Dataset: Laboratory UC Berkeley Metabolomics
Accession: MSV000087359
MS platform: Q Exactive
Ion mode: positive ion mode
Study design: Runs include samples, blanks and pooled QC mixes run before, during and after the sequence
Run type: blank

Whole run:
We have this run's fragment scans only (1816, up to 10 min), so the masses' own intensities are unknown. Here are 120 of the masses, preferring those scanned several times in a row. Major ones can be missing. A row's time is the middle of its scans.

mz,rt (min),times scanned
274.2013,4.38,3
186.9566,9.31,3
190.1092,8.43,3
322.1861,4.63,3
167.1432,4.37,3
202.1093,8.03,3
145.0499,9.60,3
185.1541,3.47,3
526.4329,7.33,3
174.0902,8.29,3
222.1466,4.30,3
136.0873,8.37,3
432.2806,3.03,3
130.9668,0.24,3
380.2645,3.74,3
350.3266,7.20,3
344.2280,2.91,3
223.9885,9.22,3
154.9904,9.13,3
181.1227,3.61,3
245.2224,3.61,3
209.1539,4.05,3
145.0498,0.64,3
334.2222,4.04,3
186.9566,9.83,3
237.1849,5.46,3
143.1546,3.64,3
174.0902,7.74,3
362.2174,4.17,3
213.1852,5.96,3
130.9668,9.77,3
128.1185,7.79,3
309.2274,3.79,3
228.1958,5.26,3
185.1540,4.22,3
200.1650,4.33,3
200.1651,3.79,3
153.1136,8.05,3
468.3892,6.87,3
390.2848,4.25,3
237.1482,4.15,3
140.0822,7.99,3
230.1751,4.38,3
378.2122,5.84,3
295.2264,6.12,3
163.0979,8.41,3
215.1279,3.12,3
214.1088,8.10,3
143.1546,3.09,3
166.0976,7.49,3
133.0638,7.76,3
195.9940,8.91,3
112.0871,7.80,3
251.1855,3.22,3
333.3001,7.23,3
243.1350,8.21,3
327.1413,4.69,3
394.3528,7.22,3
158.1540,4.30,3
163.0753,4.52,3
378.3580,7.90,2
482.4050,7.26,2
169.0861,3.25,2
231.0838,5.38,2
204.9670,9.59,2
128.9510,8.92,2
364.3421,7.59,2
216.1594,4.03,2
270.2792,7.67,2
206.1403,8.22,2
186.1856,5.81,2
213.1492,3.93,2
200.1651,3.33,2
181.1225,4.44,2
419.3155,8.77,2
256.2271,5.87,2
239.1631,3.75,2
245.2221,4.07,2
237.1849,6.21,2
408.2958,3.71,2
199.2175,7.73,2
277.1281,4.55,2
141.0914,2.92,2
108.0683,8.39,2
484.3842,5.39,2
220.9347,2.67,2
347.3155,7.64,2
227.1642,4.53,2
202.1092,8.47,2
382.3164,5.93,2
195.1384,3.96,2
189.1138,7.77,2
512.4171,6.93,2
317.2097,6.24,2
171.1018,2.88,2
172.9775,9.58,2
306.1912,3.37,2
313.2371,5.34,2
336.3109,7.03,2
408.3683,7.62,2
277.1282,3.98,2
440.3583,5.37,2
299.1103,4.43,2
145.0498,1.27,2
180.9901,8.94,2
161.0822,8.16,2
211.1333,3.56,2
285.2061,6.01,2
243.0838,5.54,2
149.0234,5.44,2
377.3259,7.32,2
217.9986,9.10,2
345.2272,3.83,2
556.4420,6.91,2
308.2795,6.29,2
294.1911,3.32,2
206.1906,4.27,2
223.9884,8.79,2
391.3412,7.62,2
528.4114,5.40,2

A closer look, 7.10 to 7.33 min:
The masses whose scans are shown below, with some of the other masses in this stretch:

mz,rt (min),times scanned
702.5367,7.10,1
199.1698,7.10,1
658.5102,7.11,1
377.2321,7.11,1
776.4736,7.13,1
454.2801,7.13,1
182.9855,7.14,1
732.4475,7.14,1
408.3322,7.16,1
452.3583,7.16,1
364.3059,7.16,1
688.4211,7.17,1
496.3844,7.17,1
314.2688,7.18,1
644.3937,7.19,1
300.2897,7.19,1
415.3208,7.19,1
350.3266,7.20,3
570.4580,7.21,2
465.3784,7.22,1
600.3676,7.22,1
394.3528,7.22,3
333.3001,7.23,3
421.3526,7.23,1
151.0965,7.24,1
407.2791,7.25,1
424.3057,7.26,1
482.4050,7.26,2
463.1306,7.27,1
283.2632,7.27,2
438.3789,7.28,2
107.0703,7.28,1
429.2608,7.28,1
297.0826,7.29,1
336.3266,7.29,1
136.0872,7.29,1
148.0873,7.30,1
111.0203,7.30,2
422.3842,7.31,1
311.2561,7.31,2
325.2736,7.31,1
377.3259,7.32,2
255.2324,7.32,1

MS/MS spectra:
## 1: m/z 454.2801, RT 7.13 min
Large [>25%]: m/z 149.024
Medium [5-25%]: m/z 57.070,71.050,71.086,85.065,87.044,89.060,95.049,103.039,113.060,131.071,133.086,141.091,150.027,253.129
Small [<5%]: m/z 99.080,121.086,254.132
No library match. Candidate ion formulas, none certain: C24H40NO7+, score 0.84. If C24H40NO7+: peaks explained: 253.129 C10H21O7+, 149.024 C8H5O3+, 141.091 C8H13O2+, 131.071 C6H11O3+, 121.086 C5H13O3+, 113.060 C6H9O2+, 103.039 C4H7O3+, 99.080 C6H11O+, 95.049 C6H7O+, 87.044 C4H7O2+, 85.065 C5H9O+, 71.086 C5H11+, 71.050 C4H7O+, 57.070 C4H9+.

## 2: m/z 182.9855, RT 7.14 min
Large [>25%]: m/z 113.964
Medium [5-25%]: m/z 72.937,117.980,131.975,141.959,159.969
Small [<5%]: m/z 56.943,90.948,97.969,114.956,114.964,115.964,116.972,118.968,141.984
Likely inorganic or metal-containing ion.

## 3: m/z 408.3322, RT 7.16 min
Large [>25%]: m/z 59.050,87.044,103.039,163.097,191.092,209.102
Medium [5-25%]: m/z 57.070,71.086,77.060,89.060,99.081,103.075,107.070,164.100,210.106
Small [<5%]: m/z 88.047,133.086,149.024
Likely formula C21H42O6 ([M+NH4]+, ion C21H46NO6+).
Assigned peaks: m/z 57.070 C4H9+; m/z 59.050 C3H7O+; m/z 71.086 C5H11+; m/z 77.060 C3H9O2+; m/z 87.044 C4H7O2+; m/z 99.081 C6H11O+; m/z 103.039 C4H7O3+; m/z 103.075 C5H11O2+; m/z 107.070 C4H11O3+; m/z 163.097 C7H15O4+; m/z 191.092 C8H15O5+; m/z 209.102 C8H17O6+ (C13H29N lost)

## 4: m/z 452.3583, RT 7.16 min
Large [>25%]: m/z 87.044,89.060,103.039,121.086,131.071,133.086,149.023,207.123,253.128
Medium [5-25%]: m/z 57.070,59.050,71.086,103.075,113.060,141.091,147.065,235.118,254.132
Likely formula C23H46O7 ([M+NH4]+, ion C23H50NO7+). Class: Carboxylic acids and derivatives.
Assigned peaks: m/z 57.070 C4H9+; m/z 59.050 C3H7O+; m/z 71.086 C5H11+; m/z 87.044 C4H7O2+; m/z 89.060 C4H9O2+; m/z 103.039 C4H7O3+; m/z 103.075 C5H11O2+; m/z 113.060 C6H9O2+; m/z 121.086 C5H13O3+; m/z 131.071 C6H11O3+; m/z 133.086 C6H13O3+; m/z 141.091 C8H13O2+; m/z 147.065 C6H11O4+; m/z 207.123 C9H19O5+; m/z 235.118 C10H19O6+; m/z 253.128 C10H21O7+ (C13H29N lost)

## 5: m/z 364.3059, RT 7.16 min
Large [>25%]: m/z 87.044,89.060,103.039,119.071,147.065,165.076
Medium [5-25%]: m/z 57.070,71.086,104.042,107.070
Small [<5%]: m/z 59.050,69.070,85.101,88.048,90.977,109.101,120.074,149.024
Likely formula C19H38O5 ([M+NH4]+, ion C19H42NO5+).
Candidates for C19H38O5 [M+NH4]+, with the chance of each: 2-[2-(2-tridecoxyethoxy)ethoxy]acetic acid, CCCCCCCCCCCCCOCCOCCOCC(=O)O, p=0.36; other, p=0.64
Assigned peaks: m/z 57.070 C4H9+; m/z 71.086 C5H11+; m/z 87.044 C4H7O2+; m/z 103.039 C4H7O3+; m/z 107.070 C4H11O3+; m/z 119.071 C5H11O3+; m/z 147.065 C6H11O4+; m/z 165.076 C6H13O5+ (C13H29N lost)

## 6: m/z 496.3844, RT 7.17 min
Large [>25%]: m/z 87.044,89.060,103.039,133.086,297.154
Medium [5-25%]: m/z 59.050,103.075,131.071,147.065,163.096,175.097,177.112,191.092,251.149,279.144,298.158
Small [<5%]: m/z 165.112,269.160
Likely formula C25H50O8 ([M+NH4]+, ion C25H54NO8+). Class: Carboxylic acids and derivatives.
Candidates for C25H50O8 [M+NH4]+, with the chance of each: CCCCCCCCCCCCCOCCOCCOCCOCCOCCOCC(=O)O, p=0.07; CCCCCCCCCCCCCOC(=O)COCCOCCOCCOCCOCCO (in silico), p=0.03; other, p=0.90
Assigned peaks: m/z 59.050 C3H7O+; m/z 87.044 C4H7O2+; m/z 89.060 C4H9O2+; m/z 103.039 C4H7O3+; m/z 103.075 C5H11O2+; m/z 131.071 C6H11O3+; m/z 133.086 C6H13O3+; m/z 147.065 C6H11O4+; m/z 163.096 C7H15O4+; m/z 165.112 C7H17O4+; m/z 175.097 C8H15O4+; m/z 177.112 C8H17O4+; m/z 191.092 C8H15O5+; m/z 251.149 C11H23O6+; m/z 269.160 C11H25O7+; m/z 297.154 C12H25O8+ (C13H29N lost)

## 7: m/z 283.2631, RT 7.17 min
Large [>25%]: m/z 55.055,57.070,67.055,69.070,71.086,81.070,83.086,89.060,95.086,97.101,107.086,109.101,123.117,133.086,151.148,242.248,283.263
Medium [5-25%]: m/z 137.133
Ion formula C18H35O2+; adduct and structure open.
Assigned peaks: m/z 55.055 C4H7+; m/z 57.070 C4H9+; m/z 67.055 C5H7+; m/z 69.070 C5H9+; m/z 71.086 C5H11+; m/z 81.070 C6H9+; m/z 83.086 C6H11+; m/z 95.086 C7H11+ (C11H24O2 lost); m/z 97.101 C7H13+ (C11H22O2 lost); m/z 107.086 C8H11+; m/z 109.101 C8H13+ (C10H22O2 lost); m/z 123.117 C9H15+ (C9H20O2 lost); m/z 137.133 C10H17+ (C8H18O2 lost); m/z 151.148 C11H19+ (C7H16O2 lost); m/z 283.263 precursor

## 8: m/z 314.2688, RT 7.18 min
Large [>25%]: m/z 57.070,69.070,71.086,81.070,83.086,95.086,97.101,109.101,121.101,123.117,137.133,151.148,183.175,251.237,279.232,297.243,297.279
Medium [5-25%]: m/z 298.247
Likely formula C18H32O3 ([M+NH4]+, ion C18H36NO3+).
Assigned peaks: m/z 57.070 C4H9+; m/z 69.070 C5H9+; m/z 71.086 C5H11+; m/z 81.070 C6H9+; m/z 83.086 C6H11+; m/z 95.086 C7H11+; m/z 97.101 C7H13+; m/z 109.101 C8H13+; m/z 121.101 C9H13+; m/z 123.117 C9H15+ (C9H21NO3 lost); m/z 137.133 C10H17+ (C8H19NO3 lost); m/z 151.148 C11H19+ (C7H17NO3 lost); m/z 183.175 C12H23O+ (C6H13NO2 lost); m/z 251.237 C17H31O+ (CH5NO2 lost); m/z 279.232 C18H31O2+ (H2O + NH3 lost); m/z 297.243 C18H33O3+ (NH3 lost)

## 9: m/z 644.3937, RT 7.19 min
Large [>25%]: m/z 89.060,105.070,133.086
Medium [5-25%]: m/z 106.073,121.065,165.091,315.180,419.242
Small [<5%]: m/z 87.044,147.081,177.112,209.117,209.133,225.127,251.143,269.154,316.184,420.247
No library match. Candidate ion formulas, none certain: C32H58N3O8S+, score 0.36. By mass alone: 165.091 C10H13O2+, 133.086 C6H13O3+, 121.065 C8H9O+, 105.070 C8H9+, 89.060 C4H9O2+. Possible markers: 133.086 (polyethylene glycol unit), 89.060 (polyethylene glycol unit).

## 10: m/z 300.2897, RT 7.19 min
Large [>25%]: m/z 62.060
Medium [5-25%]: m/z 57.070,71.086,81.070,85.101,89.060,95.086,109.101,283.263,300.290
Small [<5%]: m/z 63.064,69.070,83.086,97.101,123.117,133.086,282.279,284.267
[M+H]+, C18H37NO2, CCCCCCCCCCCCCCCC(=O)NCCO, Palmitoylethanolamide [level 2] Chain isomers are possible. Class: Organic acids and derivatives > Carboximidic acids and derivatives.
Assigned peaks: m/z 57.070 C4H9+; m/z 62.060 C2H8NO+; m/z 69.070 C5H9+; m/z 71.086 C5H11+; m/z 81.070 C6H9+; m/z 83.086 C6H11+; m/z 85.101 C6H13+; m/z 95.086 C7H11+; m/z 97.101 C7H13+; m/z 109.101 C8H13+; m/z 123.117 C9H15+; m/z 282.279 C18H36NO+ (H2O lost); m/z 283.263 C18H35O2+ (NH3 lost); m/z 300.290 precursor

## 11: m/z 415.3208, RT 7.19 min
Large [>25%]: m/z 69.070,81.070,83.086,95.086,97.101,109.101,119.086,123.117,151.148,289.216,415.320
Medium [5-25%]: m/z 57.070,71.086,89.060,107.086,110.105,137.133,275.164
Ion formula probably C27H43O3+.
Assigned peaks: m/z 57.070 C4H9+; m/z 69.070 C5H9+; m/z 71.086 C5H11+; m/z 81.070 C6H9+; m/z 83.086 C6H11+; m/z 95.086 C7H11+; m/z 97.101 C7H13+; m/z 107.086 C8H11+; m/z 109.101 C8H13+; m/z 119.086 C9H11+; m/z 123.117 C9H15+; m/z 137.133 C10H17+; m/z 151.148 C11H19+; m/z 275.164 C17H23O3+ (C10H20 lost); m/z 289.216 C19H29O2+ (C8H14O lost); m/z 415.320 precursor

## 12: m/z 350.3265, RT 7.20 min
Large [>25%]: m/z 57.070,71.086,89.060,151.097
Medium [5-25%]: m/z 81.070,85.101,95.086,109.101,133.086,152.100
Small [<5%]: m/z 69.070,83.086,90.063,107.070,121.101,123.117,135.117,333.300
Tentatively 2-[2-(2-tridecoxyethoxy)ethoxy]ethanol, CCCCCCCCCCCCCOCCOCCOCCO or a related isomer (C19H40O4, [M+NH4]+). Class: Organooxygen compounds.
Assigned peaks: m/z 57.070 C4H9+; m/z 71.086 C5H11+; m/z 81.070 C6H9+; m/z 85.101 C6H13+; m/z 95.086 C7H11+; m/z 107.070 C4H11O3+; m/z 109.101 C8H13+; m/z 151.097 C6H15O4+ (C13H29N lost); m/z 333.300 C19H41O4+ (NH3 lost)

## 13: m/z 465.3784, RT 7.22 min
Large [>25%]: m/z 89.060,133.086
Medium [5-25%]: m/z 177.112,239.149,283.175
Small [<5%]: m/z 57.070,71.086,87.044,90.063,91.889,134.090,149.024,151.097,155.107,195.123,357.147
Likely formula C25H52O7 ([M+H]+, ion C25H53O7+). Class: Organooxygen compounds.
Assigned peaks: m/z 87.044 C4H7O2+; m/z 239.149 C10H23O6+; m/z 283.175 C12H27O7+ (C13H26 lost)

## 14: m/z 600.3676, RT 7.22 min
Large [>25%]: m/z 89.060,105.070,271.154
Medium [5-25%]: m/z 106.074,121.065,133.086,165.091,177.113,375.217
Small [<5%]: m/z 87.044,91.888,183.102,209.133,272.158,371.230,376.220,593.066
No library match. Formula: undetermined. By mass alone: 165.091 C10H13O2+, 133.086 C6H13O3+, 121.065 C8H9O+, 105.070 C8H9+, 89.060 C4H9O2+. Possible markers: 133.086 (polyethylene glycol unit), 89.060 (polyethylene glycol unit).

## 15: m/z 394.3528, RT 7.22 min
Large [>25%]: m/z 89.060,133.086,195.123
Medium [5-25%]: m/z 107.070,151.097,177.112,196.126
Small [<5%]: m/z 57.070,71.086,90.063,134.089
Likely formula C21H44O5 ([M+NH4]+, ion C21H48NO5+). Class: Organooxygen compounds.
Candidates for C21H44O5 [M+NH4]+, with the chance of each: 2-[2-[2-(2-tridecoxyethoxy)ethoxy]ethoxy]ethanol, CCCCCCCCCCCCCOCCOCCOCCOCCO, p=0.13; 2-[2-[2-(2-tridecan-7-yloxyethoxy)ethoxy]ethoxy]ethanol, CCCCCCC(CCCCCC)OCCOCCOCCOCCO, p=0.06; CCCCCCCCCCCC(C)OCCOCCOCCOCCO (in silico), p=0.04; other, p=0.77
Assigned peaks: m/z 107.070 C4H11O3+; m/z 151.097 C6H15O4+; m/z 195.123 C8H19O5+ (C13H29N lost)

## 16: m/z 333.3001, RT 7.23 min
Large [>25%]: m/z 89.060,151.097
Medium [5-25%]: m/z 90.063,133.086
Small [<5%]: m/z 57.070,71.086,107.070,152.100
Elutes with scan 12, and the two masses fit one molecule, C19H40O4, as [M+NH4]+ there and [M+H]+ here. [M+H]+ of C19H40O4; probably 2-[2-(2-tridecoxyethoxy)ethoxy]ethanol, CCCCCCCCCCCCCOCCOCCOCCO or a near isomer. Class: Organooxygen compounds.
Assigned peaks: m/z 107.070 C4H11O3+; m/z 151.097 C6H15O4+ (C13H26 lost)

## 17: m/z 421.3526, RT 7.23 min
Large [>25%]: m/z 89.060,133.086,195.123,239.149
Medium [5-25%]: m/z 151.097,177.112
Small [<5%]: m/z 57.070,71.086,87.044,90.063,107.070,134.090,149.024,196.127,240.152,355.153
Likely formula C23H48O6 ([M+H]+, ion C23H49O6+). Class: Organooxygen compounds.
Candidates for C23H48O6 [M+H]+, with the chance of each: 2-[2-[2-[2-(2-tridecoxyethoxy)ethoxy]ethoxy]ethoxy]ethanol, CCCCCCCCCCCCCOCCOCCOCCOCCOCCO, p=0.16; CCCCCCCCCCCC(C)OCCOCCOCCOCCOCCO (in silico), p=0.08; other, p=0.76
Assigned peaks: m/z 151.097 C6H15O4+; m/z 195.123 C8H19O5+; m/z 239.149 C10H23O6+ (C13H26 lost)

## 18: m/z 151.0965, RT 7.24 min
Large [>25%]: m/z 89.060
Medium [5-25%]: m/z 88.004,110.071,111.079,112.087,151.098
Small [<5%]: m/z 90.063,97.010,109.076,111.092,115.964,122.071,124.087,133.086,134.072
Ion formula C6H15O4+; adduct and structure open. Class: Organooxygen compounds. May be an in-source fragment.
Assigned peaks: m/z 89.060 C4H9O2+ (C2H6O2 lost); m/z 151.098 precursor

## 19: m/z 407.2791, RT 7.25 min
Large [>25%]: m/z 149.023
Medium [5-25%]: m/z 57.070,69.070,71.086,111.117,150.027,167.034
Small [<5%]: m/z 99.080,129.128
Ion formula C24H39O5+; adduct and structure open. Class: Benzene and substituted derivatives.
Assigned peaks: m/z 57.070 C4H9+; m/z 69.070 C5H9+; m/z 71.086 C5H11+; m/z 99.080 C6H11O+; m/z 111.117 C8H15+; m/z 129.128 C8H17O+; m/z 149.023 C8H5O3+; m/z 167.034 C8H7O4+

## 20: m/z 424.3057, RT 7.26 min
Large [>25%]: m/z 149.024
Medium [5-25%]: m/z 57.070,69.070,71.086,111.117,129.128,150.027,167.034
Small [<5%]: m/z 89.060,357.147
Likely formula C24H38O5 ([M+NH4]+, ion C24H42NO5+). Class: Benzene and substituted derivatives.
Assigned peaks: m/z 57.070 C4H9+; m/z 69.070 C5H9+; m/z 71.086 C5H11+; m/z 111.117 C8H15+; m/z 129.128 C8H17O+; m/z 149.024 C8H5O3+; m/z 167.034 C8H7O4+

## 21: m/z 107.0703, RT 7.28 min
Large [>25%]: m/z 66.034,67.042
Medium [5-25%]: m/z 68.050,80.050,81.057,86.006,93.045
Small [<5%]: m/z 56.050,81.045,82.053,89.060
Ion formula probably C4H11O3+. The call may need more than this one scan. Much of the strong signal is not assigned to this ion.

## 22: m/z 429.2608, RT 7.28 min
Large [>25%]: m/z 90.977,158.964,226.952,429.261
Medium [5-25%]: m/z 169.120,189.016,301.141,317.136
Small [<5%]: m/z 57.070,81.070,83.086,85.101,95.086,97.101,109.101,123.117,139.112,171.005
Appears at about the same time as scan 20, and the two masses fit one molecule, C24H38O5, as [M+NH4]+ there and [M+Na]+ here. The ion is then C24H38NaO5+.

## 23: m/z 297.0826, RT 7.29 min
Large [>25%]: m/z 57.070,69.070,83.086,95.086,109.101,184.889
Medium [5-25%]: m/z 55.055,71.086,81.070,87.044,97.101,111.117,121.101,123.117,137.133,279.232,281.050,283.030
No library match. Formula: undetermined. By mass alone: 95.086 C7H11+, 87.044 C4H7O2+, 83.086 C6H11+, 81.070 C6H9+, 71.086 C5H11+, 69.070 C5H9+, 57.070 C4H9+, 55.055 C4H7+.

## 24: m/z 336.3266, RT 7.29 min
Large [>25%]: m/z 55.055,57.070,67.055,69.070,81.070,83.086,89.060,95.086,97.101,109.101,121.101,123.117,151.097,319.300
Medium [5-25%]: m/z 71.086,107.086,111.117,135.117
Tentatively the lipid FA 22:2 amide (C22H41NO, [M+H]+).
Assigned peaks: m/z 55.055 C4H7+; m/z 57.070 C4H9+; m/z 67.055 C5H7+; m/z 69.070 C5H9+; m/z 71.086 C5H11+; m/z 81.070 C6H9+; m/z 83.086 C6H11+; m/z 95.086 C7H11+; m/z 97.101 C7H13+; m/z 107.086 C8H11+; m/z 109.101 C8H13+; m/z 111.117 C8H15+; m/z 121.101 C9H13+; m/z 123.117 C9H15+; m/z 135.117 C10H15+; m/z 319.300 C22H39O+ (NH3 lost)

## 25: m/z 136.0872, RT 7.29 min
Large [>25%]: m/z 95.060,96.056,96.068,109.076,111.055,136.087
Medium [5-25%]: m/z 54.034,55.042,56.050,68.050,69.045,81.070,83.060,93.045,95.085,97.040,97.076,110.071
Ion formula C7H10N3+; adduct and structure open.
Assigned peaks: m/z 54.034 C3H4N+ (C4H6N2 lost); m/z 56.050 C3H6N+ (C4H4N2 lost); m/z 68.050 C4H6N+ (C3H4N2 lost); m/z 69.045 C3H5N2+ (C4H5N lost); m/z 81.070 C6H9+ (CHN3 lost); m/z 83.060 C4H7N2+ (C3H3N lost); m/z 93.045 C5H5N2+ (C2H5N lost); m/z 95.060 C5H7N2+ (C2H3N lost); m/z 96.056 C4H6N3+ (C3H4 lost); m/z 97.076 C5H9N2+ (C2HN lost); m/z 109.076 C6H9N2+ (HCN lost); m/z 110.071 C5H8N3+ (C2H2 lost); m/z 136.087 precursor

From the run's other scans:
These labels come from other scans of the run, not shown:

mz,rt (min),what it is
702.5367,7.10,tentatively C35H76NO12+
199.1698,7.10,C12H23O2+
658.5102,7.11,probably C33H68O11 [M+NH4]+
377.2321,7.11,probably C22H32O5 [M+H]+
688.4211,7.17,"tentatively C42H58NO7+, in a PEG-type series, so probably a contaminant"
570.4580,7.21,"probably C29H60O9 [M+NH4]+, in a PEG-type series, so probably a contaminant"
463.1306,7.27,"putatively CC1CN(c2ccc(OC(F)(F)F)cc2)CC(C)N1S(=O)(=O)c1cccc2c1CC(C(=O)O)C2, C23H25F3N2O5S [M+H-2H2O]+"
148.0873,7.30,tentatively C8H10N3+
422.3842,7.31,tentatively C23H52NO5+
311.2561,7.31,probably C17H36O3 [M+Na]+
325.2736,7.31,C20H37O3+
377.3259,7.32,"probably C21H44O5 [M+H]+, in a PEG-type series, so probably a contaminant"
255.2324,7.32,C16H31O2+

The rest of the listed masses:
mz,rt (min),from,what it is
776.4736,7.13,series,"likely an ethoxylated polymer, one of a series 44.026 Da apart in neutral mass"
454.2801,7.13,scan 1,unlabelled
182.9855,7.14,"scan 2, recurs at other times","probably an inorganic or metal-containing ion (perhaps background, or a peak's tail)"
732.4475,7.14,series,"likely an ethoxylated polymer, one of a series 44.026 Da apart in neutral mass"
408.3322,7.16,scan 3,probably C21H42O6 [M+NH4]+
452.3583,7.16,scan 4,probably C23H46O7 [M+NH4]+
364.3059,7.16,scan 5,probably C19H38O5 [M+NH4]+
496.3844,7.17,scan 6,probably C25H50O8 [M+NH4]+
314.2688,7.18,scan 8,probably C18H32O3 [M+NH4]+
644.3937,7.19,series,"likely an ethoxylated polymer, one of a series 44.026 Da apart in neutral mass"
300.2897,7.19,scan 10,"putatively Palmitoylethanolamide or an isomer, C18H37NO2 [M+H]+"
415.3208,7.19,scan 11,tentatively C27H43O3+
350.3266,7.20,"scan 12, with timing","probably [M+NH4]+ of the molecule that gives 333.3001 (likely 2-[2-(2-tridecoxyethoxy)ethoxy]ethanol or an isomer), usually a lab contaminant"
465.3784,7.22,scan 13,"probably C25H52O7 [M+H]+, in a PEG-type series, so probably a contaminant"
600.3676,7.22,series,"likely an ethoxylated polymer, one of a series 44.026 Da apart in neutral mass"
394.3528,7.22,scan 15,"probably C21H44O5 [M+NH4]+, in a PEG-type series, so probably a contaminant"
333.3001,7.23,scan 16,"likely 2-[2-(2-tridecoxyethoxy)ethoxy]ethanol or an isomer, C19H40O4 [M+H]+, usually a lab contaminant"
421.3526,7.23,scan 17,"probably C23H48O6 [M+H]+, in a PEG-type series, so probably a contaminant"
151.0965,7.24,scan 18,C6H15O4+
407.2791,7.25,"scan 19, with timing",probably [M+H]+ of the molecule that gives 424.3057 (C24H38O5)
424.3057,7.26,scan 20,probably C24H38O5 [M+NH4]+
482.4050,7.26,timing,"probably [M+NH4]+ of the molecule that gives 465.3784 (C25H52O7), in a PEG-type series, so probably a contaminant"
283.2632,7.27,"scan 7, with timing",probably [M+H-NH3]+ of the molecule that gives 300.2897 (putatively Palmitoylethanolamide or an isomer)
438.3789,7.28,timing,"probably [M+NH4]+ of the molecule that gives 421.3526 (C23H48O6), in a PEG-type series, so probably a contaminant"
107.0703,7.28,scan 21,tentatively C4H11O3+ (the spectrum may be mixed)
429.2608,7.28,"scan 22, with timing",probably [M+Na]+ of the molecule that gives 424.3057 (C24H38O5)
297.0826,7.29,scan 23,unlabelled
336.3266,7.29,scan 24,"tentatively FA 22:2 amide, C22H41NO [M+H]+, usually a lab contaminant"
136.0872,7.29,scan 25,C7H10N3+
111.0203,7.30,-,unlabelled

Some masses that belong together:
- At 7.19 min, 2 masses probably come from one molecule, putatively Palmitoylethanolamide or an isomer (C18H37NO2): 300.2897 [M+H]+ and 283.2632 [M+H-NH3]+.
- At 7.22 min, 2 masses probably come from one molecule, C25H52O7, in a PEG-type series, so probably a contaminant: 465.3784 [M+H]+ and 482.4050 [M+NH4]+.
- At 7.23 min, 2 masses probably come from one molecule, likely 2-[2-(2-tridecoxyethoxy)ethoxy]ethanol or an isomer (C19H40O4), usually a lab contaminant: 333.3001 [M+H]+ and 350.3266 [M+NH4]+.
- At 7.23 min, 2 masses probably come from one molecule, C23H48O6, in a PEG-type series, so probably a contaminant: 421.3526 [M+H]+ and 438.3789 [M+NH4]+.
- At 7.26 min, 3 masses probably come from one molecule, C24H38O5: 424.3057 [M+NH4]+, 407.2791 [M+H]+ and 429.2608 [M+Na]+.